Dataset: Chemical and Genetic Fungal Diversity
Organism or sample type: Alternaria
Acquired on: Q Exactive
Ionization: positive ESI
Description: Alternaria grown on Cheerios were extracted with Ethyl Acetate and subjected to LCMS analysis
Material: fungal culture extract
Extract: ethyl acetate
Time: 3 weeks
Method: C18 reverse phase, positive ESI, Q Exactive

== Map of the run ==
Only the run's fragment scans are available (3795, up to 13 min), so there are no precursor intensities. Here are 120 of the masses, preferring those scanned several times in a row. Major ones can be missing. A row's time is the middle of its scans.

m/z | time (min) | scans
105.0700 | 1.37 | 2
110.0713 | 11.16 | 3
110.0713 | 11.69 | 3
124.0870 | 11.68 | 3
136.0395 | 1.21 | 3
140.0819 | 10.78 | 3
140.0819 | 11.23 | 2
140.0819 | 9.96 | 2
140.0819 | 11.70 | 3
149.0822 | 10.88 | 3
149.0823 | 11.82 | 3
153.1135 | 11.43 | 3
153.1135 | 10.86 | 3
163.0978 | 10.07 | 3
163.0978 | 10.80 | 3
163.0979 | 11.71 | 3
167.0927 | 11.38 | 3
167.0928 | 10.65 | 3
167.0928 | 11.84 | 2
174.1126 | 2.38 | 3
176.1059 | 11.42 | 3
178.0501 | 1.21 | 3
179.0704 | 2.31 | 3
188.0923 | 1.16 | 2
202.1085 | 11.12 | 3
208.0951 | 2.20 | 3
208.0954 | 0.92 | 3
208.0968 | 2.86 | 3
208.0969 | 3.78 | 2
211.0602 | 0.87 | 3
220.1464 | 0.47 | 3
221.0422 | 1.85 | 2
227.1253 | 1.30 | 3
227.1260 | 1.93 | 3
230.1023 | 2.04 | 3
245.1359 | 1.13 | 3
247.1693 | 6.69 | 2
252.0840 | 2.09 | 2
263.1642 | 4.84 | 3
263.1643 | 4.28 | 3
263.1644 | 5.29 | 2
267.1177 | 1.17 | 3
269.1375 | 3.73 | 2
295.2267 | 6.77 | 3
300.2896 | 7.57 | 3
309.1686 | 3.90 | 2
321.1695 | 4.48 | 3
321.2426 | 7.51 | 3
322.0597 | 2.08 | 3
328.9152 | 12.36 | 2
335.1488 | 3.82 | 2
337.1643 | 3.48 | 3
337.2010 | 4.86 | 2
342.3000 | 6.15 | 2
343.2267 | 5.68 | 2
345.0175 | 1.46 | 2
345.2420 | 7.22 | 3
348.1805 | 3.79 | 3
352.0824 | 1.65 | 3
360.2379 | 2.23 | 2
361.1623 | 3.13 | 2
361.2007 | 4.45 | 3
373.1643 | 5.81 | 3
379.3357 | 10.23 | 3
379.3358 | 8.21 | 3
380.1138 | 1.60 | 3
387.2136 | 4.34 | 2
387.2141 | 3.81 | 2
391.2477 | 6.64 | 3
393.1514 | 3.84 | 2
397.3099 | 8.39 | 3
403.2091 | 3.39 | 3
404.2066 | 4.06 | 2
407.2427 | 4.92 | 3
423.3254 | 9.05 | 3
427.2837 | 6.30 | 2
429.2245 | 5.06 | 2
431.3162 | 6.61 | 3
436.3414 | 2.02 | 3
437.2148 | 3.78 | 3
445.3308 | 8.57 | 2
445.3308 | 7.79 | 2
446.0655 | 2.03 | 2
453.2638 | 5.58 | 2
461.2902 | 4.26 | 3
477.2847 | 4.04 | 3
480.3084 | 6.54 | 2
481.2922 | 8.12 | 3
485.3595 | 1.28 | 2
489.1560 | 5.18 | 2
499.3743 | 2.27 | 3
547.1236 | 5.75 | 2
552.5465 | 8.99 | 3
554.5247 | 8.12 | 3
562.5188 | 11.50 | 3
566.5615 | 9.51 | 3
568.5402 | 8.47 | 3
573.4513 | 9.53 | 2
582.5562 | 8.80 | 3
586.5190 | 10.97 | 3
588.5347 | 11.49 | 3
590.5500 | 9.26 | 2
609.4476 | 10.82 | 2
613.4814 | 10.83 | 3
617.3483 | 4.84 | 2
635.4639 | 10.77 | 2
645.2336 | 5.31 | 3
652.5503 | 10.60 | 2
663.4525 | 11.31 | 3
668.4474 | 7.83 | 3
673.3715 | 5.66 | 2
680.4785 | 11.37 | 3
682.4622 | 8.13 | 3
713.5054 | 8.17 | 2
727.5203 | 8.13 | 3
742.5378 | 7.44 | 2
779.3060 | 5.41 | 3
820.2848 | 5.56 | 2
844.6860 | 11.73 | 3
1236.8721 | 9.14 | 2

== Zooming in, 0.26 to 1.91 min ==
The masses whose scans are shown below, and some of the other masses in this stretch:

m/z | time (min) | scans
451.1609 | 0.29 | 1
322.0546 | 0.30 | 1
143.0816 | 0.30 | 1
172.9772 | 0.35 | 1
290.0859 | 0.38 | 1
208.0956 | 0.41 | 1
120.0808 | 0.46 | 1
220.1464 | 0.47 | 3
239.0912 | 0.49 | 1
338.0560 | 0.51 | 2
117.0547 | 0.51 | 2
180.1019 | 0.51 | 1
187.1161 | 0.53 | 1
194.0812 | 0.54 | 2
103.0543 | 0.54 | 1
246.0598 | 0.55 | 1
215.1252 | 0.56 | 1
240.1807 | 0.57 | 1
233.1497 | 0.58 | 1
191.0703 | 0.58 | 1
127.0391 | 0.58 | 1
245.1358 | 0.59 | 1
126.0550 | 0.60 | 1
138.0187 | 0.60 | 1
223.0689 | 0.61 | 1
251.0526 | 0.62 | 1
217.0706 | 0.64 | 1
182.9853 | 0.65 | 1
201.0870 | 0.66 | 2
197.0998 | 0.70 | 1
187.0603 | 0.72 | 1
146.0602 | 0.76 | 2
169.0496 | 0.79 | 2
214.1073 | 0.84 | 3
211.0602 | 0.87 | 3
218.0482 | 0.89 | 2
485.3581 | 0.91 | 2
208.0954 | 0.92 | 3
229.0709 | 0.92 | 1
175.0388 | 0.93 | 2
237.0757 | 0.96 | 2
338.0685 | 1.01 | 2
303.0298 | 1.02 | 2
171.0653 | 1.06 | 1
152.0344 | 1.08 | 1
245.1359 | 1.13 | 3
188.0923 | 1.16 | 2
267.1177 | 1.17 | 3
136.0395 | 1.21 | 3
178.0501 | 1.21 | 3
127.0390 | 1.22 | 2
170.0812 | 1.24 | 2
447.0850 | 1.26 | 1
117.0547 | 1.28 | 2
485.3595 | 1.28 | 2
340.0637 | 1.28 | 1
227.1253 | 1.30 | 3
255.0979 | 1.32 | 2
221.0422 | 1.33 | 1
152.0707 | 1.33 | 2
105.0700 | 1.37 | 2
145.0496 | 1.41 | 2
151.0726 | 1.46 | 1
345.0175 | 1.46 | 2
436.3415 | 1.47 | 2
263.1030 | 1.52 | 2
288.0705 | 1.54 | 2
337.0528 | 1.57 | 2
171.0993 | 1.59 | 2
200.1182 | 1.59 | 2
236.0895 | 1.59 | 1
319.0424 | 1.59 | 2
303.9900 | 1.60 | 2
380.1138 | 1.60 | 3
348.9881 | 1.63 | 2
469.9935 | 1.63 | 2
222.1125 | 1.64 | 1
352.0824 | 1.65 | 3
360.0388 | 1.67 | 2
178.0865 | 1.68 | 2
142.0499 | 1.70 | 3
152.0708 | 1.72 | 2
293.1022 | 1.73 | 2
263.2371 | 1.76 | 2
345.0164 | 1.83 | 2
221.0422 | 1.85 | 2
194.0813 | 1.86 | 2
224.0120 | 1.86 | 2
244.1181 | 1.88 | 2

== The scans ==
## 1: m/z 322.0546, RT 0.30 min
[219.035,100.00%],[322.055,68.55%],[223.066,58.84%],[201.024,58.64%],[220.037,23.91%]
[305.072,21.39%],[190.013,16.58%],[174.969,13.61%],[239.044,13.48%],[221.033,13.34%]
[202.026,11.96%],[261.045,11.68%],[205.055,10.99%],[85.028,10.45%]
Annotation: Neutral losses: C5H8O4 to 190.013. Fragments with one fitting formula: 85.028 C4H5O2+. No confident formula. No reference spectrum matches.

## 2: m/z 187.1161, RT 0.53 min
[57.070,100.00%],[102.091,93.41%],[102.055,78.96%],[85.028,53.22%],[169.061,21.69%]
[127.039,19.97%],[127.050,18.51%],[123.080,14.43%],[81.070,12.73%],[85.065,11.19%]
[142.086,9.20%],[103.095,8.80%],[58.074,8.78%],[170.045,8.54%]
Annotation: Ion formula probably C9H16NO3+. What was isolated is the M+1 isotope of that ion. (p = 0.53)

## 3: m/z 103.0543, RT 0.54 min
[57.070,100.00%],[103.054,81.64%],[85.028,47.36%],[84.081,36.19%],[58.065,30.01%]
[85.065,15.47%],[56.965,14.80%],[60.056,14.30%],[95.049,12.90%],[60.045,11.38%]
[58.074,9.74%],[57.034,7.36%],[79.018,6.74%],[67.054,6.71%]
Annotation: No confident formula. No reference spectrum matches.

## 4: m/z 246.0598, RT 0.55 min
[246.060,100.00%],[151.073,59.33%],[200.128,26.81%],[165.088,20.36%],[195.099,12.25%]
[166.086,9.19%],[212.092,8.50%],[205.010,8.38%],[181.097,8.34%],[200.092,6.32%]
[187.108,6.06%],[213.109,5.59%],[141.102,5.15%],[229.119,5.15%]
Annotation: Ion formula probably C8H9N5NaO3+. This ion alone may not settle the call.

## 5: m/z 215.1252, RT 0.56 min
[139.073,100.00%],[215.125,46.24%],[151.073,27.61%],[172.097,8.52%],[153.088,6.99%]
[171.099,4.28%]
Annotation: Tentatively 2-N,4-N-bis(methoxymethyl)-1,3,5-triazine-2,4,6-triamine, COCNc1nc(N)nc(NCOC)n1 or a related isomer (C7H14N6O2, [M+H]+). (p = 0.51)

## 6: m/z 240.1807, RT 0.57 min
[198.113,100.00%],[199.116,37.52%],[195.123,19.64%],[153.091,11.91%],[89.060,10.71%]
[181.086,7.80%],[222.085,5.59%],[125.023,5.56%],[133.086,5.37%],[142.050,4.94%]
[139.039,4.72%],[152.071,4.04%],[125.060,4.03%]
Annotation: Ion formula probably C10H26NO5+. A better scan would help confirm this. Much of the strong signal is not assigned to this ion.

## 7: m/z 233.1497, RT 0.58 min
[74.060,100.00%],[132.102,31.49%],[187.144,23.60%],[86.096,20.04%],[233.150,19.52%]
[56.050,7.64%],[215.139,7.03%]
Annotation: Ion C10H21N2O4+, likely [M+H]+ of C10H20N2O4; structure open. (p = 0.98).
Peaks:
  m/z 233.150 precursor
  m/z 215.139 C10H19N2O3+ (H2O lost)
  m/z 187.144 C9H19N2O2+ (CH2O2 lost)
  m/z 132.102 C6H14NO2+
  m/z 86.096 C5H12N+
  m/z 74.060 C3H8NO+
  m/z 56.050 C3H6N+

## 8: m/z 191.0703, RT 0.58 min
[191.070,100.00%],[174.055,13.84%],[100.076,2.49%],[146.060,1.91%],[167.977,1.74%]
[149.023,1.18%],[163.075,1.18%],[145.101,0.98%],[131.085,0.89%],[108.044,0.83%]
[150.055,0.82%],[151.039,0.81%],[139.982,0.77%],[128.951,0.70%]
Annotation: Probably not a sample metabolite as such: calcium adduct ion, CaC5H15N2O3+. (p = 0.60)

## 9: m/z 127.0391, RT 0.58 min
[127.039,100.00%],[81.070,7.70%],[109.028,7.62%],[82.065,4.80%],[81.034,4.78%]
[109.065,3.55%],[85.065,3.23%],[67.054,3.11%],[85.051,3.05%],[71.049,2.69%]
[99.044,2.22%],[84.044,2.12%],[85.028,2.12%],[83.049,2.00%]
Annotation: Neutral losses: H2O to 109.028, CO to 99.044, C2H2O to 85.028, CH2O2 to 81.034. Fragments with one fitting formula: 109.028 C6H5O2+, 99.044 C5H7O2+, 85.028 C4H5O2+, 83.049 C5H7O+, 81.034 C5H5O+, 71.049 C4H7O+, 67.054 C5H7+. No confident formula. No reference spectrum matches.

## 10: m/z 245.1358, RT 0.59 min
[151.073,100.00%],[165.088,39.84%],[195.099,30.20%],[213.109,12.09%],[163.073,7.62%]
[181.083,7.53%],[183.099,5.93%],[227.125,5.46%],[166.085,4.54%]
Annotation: Ion formula probably C8H17N6O3+. A better scan would help confirm this. (p = 0.67).
Peaks:
  m/z 227.125 C8H15N6O2+ (H2O lost)
  m/z 213.109 C7H13N6O2+ (CH4O lost)
  m/z 195.099 C7H11N6O+
  m/z 183.099 C6H11N6O+ (C2H6O2 lost)
  m/z 181.083 C6H9N6O+
  m/z 165.088 C6H9N6+
  m/z 163.073 C6H7N6+
Ranked candidates for C8H16N6O3 [M+H]+:
  COCNc1nc(NCO)nc(NCOC)n1 (25%)
  COCN(COC)c1nc(N)nc(NCO)n1 (11%)
  other (64%)

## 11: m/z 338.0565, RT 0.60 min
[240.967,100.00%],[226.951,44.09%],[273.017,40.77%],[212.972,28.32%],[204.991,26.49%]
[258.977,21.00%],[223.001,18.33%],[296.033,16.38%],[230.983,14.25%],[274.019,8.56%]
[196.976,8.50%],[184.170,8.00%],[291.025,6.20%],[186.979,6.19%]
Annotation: Probably not a sample metabolite as such: iron adduct ion, FeC13H18N2O5+. (p = 0.65)

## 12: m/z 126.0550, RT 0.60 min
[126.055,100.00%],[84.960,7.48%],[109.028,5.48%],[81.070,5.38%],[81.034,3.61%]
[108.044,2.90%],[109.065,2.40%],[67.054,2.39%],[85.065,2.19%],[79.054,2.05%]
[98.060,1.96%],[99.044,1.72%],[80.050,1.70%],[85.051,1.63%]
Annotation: The ion is C6H8NO2+. (p = 0.97).
Peaks:
  m/z 126.055 precursor
  m/z 109.028 C6H5O2+ (NH3 lost)
  m/z 108.044 C6H6NO+ (H2O lost)
  m/z 99.044 C5H7O2+ (HCN lost)
  m/z 98.060 C5H8NO+ (CO lost)
  m/z 81.034 C5H5O+ (CH3NO lost)
  m/z 80.050 C5H6N+ (CH2O2 lost)
  m/z 67.054 C5H7+ (CHNO2 lost)

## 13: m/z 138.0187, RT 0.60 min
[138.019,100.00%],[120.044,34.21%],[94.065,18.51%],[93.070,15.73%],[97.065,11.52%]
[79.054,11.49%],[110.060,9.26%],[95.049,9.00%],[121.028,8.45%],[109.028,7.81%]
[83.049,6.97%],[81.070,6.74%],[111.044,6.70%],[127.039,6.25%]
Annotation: Ion formula probably C6H4NO3+. Possibly formed in the source.

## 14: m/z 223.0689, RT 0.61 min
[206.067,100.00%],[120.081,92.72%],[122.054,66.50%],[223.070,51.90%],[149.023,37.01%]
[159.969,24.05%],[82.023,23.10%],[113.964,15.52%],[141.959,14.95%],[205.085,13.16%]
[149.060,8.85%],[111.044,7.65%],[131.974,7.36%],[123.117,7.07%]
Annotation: Ion C8H12N2NaO4+, likely [M+Na]+ of C8H12N2O4; structure open. This ion alone may not settle the call. (p = 0.71).
Peaks:
  m/z 223.070 precursor
  m/z 206.067 C8H11N2NaO3+•
  m/z 149.023 C8H5O3+
  m/z 120.081 C8H10N+
  m/z 111.044 C6H7O2+

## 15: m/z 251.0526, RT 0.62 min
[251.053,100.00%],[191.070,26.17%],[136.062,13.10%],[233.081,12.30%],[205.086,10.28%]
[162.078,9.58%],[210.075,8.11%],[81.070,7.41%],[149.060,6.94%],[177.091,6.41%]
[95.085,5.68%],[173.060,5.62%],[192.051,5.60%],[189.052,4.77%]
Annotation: Fragments with one fitting formula: 136.062 C5H6N5+, 95.085 C7H11+, 81.070 C6H9+. No confident formula. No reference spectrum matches.

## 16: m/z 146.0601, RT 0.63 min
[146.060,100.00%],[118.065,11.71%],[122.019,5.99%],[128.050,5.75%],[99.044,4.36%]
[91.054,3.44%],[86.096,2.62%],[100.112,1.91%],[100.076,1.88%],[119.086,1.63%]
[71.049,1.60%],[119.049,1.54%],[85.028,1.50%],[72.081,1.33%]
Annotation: The ion is C9H8NO+.

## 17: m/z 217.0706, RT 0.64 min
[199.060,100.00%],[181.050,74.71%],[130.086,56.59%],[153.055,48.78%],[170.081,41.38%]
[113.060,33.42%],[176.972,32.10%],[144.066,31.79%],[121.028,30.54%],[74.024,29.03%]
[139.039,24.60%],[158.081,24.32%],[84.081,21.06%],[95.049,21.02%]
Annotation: Neutral losses: H2O to 199.060, 2 H2O to 181.050, CH2O2 + H2O to 153.055. Fragments with one fitting formula: 153.055 C8H9O3+, 144.066 C6H10NO3+, 139.039 C7H7O3+, 113.060 C6H9O2+, 95.049 C6H7O+, 74.024 C2H4NO2+. No confident formula. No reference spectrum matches.

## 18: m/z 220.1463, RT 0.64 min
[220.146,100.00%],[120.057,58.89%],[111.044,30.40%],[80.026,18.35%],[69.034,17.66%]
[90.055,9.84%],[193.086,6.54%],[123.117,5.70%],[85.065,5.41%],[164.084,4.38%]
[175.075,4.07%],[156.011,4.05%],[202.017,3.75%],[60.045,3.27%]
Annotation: Ion C11H23ClNO+, likely [M+H]+ of C11H22ClNO; structure open. (p = 0.81).
Peaks:
  m/z 220.146 precursor
  m/z 164.084 C7H15ClNO+ (C4H8 lost)
  m/z 123.117 C9H15+
  m/z 120.057 C5H11ClN+
  m/z 85.065 C5H9O+
  m/z 80.026 C2H7ClN+
  m/z 69.034 C4H5O+
  m/z 60.045 C2H6NO+
Ranked candidates for C11H22ClNO [M+H]+:
  CC1(C)CC(O)CC(C)(C)N1CCCl (in silico) (17%)
  other (83%)

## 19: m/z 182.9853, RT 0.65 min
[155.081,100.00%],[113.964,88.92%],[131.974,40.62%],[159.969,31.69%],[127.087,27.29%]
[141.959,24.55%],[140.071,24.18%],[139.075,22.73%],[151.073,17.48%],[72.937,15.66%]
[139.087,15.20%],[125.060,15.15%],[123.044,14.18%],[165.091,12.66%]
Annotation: Probably not a sample metabolite as such: iron adduct ion, FeC5H7N2O2+. A better scan would help confirm this. (p = 0.92)

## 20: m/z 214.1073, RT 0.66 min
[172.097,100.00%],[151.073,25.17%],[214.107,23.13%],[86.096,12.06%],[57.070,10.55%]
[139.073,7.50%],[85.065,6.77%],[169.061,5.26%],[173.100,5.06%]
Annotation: Ion C10H16NO4+, likely [M+H]+ of C10H15NO4; structure open. (p = 0.86).
Peaks:
  m/z 214.107 precursor
  m/z 172.097 C8H14NO3+ (C2H2O lost)
  m/z 86.096 C5H12N+
  m/z 85.065 C5H9O+
  m/z 57.070 C4H9+

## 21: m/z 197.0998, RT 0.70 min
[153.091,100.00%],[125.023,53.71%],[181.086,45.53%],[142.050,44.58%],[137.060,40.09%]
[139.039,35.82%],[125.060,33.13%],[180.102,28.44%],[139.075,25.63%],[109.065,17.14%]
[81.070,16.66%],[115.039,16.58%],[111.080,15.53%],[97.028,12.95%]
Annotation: Fragments with one fitting formula: 111.080 C7H11O+, 109.065 C7H9O+, 81.070 C6H9+. No confident formula. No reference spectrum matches.

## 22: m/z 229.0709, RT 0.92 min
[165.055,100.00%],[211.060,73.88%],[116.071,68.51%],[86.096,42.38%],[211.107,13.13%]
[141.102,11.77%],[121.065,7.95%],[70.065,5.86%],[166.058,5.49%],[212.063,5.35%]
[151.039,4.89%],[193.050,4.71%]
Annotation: Neutral losses: H2O to 211.060, CH2O2 + H2O to 165.055. Fragments with one fitting formula: 121.065 C8H9O+, 70.065 C4H8N+. No confident formula. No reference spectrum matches.

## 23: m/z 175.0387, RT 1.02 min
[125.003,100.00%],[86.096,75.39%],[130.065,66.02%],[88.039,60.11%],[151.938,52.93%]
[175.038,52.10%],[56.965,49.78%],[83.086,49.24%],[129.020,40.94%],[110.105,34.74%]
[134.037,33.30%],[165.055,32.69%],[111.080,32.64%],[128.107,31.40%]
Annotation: No confident formula. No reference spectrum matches.

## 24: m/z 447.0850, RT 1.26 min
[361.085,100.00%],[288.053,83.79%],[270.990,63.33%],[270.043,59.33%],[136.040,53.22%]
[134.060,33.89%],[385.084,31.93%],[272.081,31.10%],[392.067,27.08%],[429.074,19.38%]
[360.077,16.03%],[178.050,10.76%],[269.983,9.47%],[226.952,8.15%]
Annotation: Neutral losses: H2O to 429.074, C3H2O3 to 361.085. No confident formula. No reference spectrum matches.

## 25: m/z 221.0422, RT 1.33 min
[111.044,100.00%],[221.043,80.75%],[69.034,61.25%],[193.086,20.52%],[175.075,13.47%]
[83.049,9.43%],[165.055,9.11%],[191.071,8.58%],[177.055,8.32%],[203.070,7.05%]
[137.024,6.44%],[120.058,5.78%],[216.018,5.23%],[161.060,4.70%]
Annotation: Ion formula probably C9H10NaO5+. A better scan would help confirm this. (p = 0.76).
Peaks:
  m/z 221.043 precursor
  m/z 137.024 C7H5O3+ (C2H5NaO2 lost)
  m/z 111.044 C6H7O2+
  m/z 83.049 C5H7O+
  m/z 69.034 C4H5O+

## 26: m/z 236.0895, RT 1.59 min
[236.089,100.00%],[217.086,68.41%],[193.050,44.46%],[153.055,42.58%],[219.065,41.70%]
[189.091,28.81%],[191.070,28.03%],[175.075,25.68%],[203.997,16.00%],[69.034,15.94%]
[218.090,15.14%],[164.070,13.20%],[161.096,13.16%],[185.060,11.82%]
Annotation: The ion is C10H15NNaO4+. This ion alone may not settle the call.

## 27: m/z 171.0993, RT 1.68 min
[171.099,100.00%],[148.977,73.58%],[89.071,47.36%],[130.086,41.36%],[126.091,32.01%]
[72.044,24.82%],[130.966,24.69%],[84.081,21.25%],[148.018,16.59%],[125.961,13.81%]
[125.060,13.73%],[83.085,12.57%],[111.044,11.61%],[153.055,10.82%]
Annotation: Fragments with one fitting formula: 130.086 C6H12NO2+, 126.091 C7H12NO+, 125.060 C7H9O2+, 111.044 C6H7O2+. No confident formula. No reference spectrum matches.

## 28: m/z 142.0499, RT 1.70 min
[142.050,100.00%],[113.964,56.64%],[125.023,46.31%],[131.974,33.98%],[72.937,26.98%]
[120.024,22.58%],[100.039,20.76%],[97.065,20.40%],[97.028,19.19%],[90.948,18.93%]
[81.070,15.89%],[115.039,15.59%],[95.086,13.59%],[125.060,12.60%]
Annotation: The ion is C6H8NO3+. A better scan would help confirm this.

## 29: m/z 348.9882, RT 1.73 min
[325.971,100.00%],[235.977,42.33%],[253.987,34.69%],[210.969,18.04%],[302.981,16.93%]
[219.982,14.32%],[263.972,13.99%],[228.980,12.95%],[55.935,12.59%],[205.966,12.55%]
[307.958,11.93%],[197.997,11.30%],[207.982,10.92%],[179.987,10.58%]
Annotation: Reads as inorganic or metal-containing ion. (p = 0.80)

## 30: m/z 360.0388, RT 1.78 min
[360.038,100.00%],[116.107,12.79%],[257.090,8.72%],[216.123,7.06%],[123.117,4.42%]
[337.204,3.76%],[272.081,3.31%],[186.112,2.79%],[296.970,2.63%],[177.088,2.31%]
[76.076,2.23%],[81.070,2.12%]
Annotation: Fragments with one fitting formula: 123.117 C9H15+, 116.107 C6H14NO+, 81.070 C6H9+, 76.076 C3H10NO+. No confident formula. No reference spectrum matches.

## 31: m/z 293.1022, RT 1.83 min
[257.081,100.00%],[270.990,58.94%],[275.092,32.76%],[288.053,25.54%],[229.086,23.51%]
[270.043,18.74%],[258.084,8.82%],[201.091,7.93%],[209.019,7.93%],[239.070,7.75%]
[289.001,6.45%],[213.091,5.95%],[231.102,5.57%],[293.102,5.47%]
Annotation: [M+H]+ of C15H16O6; best candidate, uncertain: Altenuene, COc1cc(O)c2c(c1)C1=CC(O)C(O)CC1(C)OC2=O. (p = 0.58).
Peaks:
  m/z 293.102 precursor
  m/z 275.092 C15H15O5+ (H2O lost)
  m/z 257.081 C15H13O4+ (2 H2O lost)
  m/z 239.070 C15H11O3+ (3 H2O lost)
  m/z 231.102 C14H15O3+ (CH2O3 lost)
  m/z 229.086 C14H13O3+ (CH2O2 + H2O lost)
  m/z 213.091 C14H13O2+ (CH4O4 lost)
  m/z 201.091 C13H13O2+ (C2H4O4 lost)
Ranked candidates for C15H16O6 [M+H]+:
  Altenuene, COc1cc(O)c2c(c1)C1=CC(O)C(O)CC1(C)OC2=O (58%)
  other (42%)

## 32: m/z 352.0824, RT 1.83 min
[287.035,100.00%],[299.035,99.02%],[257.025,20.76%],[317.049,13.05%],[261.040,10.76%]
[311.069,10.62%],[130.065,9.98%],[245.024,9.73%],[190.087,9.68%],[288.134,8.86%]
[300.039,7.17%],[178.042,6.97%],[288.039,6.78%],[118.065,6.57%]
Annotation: [M+NH4]+ of C13H16Cl2N2O4; best candidate, uncertain: CC(=O)Nc1ccc(C(O)C(CO)NC(=O)C(Cl)Cl)cc1. (p = 0.65). Likely class: Benzene and substituted derivatives.
Peaks:
  m/z 299.035 C13H13Cl2N2O2+ (2 H2O + NH3 lost)
  m/z 287.035 C12H13Cl2N2O2+
  m/z 261.040 C7H15Cl2N2O4+ (C6H5N lost)
  m/z 257.025 C11H11Cl2N2O+
  m/z 245.024 C10H11Cl2N2O+
  m/z 190.087 C11H12NO2+
  m/z 178.042 C10H9ClN+
  m/z 130.065 C9H8N+
  m/z 118.065 C8H8N+
Ranked candidates for C13H16Cl2N2O4 [M+NH4]+:
  CC(=O)Nc1ccc(C(O)C(CO)NC(=O)C(Cl)Cl)cc1 (65%)
  CC(=O)Nc1cccc(C(O)C(CO)NC(=O)C(Cl)Cl)c1 (in silico) (3%)
  other (32%)

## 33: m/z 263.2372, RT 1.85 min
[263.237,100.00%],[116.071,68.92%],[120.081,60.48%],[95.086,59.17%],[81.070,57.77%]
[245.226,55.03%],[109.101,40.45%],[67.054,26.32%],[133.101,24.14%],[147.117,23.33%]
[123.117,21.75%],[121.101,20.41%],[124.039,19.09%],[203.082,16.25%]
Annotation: Neutral losses: H2O to 245.226. Fragments with one fitting formula: 147.117 C11H15+, 133.101 C10H13+, 123.117 C9H15+, 109.101 C8H13+, 95.086 C7H11+, 81.070 C6H9+, 67.054 C5H7+. No confident formula. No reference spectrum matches.

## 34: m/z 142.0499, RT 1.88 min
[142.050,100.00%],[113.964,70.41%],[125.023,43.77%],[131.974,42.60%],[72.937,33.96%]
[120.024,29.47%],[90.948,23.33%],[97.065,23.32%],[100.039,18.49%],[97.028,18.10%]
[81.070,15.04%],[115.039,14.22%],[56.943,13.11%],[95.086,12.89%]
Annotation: The ion is C6H8NO3+. A better scan would help confirm this.

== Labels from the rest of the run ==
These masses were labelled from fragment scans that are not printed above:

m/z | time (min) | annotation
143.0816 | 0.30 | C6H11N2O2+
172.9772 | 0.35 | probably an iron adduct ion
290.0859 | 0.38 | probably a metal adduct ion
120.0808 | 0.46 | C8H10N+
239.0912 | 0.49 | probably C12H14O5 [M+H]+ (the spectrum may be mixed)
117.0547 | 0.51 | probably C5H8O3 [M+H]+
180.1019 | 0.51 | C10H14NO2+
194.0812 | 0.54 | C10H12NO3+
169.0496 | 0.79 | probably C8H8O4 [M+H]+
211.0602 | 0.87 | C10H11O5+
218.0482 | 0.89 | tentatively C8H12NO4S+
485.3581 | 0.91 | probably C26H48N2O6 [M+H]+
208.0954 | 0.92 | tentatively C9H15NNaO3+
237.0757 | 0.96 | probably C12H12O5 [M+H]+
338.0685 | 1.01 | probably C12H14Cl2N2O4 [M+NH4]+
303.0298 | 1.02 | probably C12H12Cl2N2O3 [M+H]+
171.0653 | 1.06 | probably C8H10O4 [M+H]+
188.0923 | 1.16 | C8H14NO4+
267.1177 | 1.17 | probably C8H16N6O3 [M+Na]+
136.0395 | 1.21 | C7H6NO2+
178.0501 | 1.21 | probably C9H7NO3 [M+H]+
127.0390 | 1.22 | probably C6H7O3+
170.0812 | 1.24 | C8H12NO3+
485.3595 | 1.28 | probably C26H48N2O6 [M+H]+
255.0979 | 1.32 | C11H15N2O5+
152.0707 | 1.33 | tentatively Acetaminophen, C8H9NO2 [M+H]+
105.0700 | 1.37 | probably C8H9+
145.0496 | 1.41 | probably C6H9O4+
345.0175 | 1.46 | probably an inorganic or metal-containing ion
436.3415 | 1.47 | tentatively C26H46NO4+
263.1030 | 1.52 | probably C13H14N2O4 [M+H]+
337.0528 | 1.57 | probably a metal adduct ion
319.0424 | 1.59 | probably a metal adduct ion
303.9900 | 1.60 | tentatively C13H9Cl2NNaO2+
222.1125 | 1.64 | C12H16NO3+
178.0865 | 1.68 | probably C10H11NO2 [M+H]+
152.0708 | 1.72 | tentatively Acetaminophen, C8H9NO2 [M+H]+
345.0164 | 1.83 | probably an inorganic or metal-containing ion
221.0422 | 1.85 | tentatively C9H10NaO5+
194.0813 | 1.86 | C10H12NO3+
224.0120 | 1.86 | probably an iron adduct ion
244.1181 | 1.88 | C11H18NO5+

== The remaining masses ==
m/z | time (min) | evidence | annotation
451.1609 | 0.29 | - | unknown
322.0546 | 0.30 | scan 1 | unknown
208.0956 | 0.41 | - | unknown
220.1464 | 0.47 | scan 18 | probably C11H22ClNO [M+H]+
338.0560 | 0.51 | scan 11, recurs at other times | probably an iron adduct ion (perhaps background, or a peak's tail)
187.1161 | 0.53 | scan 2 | perhaps an isotope peak of C9H16NO3+
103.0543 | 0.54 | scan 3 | unknown
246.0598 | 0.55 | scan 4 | tentatively C8H9N5NaO3+
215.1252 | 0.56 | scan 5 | tentatively 2-N,4-N-bis(methoxymethyl)-1,3,5-triazine-2,4,6-triamine or an isomer, C7H14N6O2 [M+H]+, usually a lab contaminant
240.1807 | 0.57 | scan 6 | tentatively C10H26NO5+ (the spectrum may be mixed)
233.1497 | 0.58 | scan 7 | probably C10H20N2O4 [M+H]+
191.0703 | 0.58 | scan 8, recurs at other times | probably a calcium adduct ion (perhaps background, or a peak's tail)
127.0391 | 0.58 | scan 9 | unknown
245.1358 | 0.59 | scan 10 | tentatively C8H17N6O3+
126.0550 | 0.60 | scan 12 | C6H8NO2+
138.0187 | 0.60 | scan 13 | tentatively C6H4NO3+
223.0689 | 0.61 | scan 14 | probably C8H12N2O4 [M+Na]+
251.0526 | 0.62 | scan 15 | unknown
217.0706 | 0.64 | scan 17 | unknown
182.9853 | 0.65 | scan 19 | probably an iron adduct ion
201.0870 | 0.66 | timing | probably [M+H]+ of the molecule that gives 223.0689 (C8H12N2O4)
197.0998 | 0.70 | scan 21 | unknown
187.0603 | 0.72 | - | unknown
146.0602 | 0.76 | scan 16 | probably C9H8NO+
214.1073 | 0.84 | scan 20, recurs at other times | probably C10H15NO4 [M+H]+ (perhaps background, or a peak's tail)
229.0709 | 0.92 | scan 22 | unknown
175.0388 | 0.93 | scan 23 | unknown
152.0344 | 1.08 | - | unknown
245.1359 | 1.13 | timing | probably [M+H]+ of the molecule that gives 267.1177 (C8H16N6O3)
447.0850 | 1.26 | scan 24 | unknown
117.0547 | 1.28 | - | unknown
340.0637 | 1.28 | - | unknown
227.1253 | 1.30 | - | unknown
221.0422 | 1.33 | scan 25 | tentatively C9H10NaO5+
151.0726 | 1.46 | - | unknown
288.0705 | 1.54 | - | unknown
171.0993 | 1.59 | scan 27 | unknown
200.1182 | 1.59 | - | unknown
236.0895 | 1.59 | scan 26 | probably C10H15NNaO4+
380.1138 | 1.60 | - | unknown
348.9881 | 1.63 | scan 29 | probably an inorganic or metal-containing ion
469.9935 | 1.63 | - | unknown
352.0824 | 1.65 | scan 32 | tentatively CC(=O)Nc1ccc(C(O)C(CO)NC(=O)C(Cl)Cl)cc1, C13H16Cl2N2O4 [M+NH4]+
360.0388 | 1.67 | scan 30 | unknown
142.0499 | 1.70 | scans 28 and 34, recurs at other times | probably C6H8NO3+ (perhaps background, or a peak's tail)
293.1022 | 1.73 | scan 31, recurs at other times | tentatively Altenuene, C15H16O6 [M+H]+ (perhaps background, or a peak's tail)
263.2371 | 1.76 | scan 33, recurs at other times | unknown (perhaps background, or a peak's tail)

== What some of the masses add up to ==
- At 0.61 min, 2 masses probably come from one molecule, C8H12N2O4: 223.0689 [M+Na]+ and 201.0870 [M+H]+.
- At 1.17 min, 2 masses probably come from one molecule, C8H16N6O3: 267.1177 [M+Na]+ and 245.1359 [M+H]+.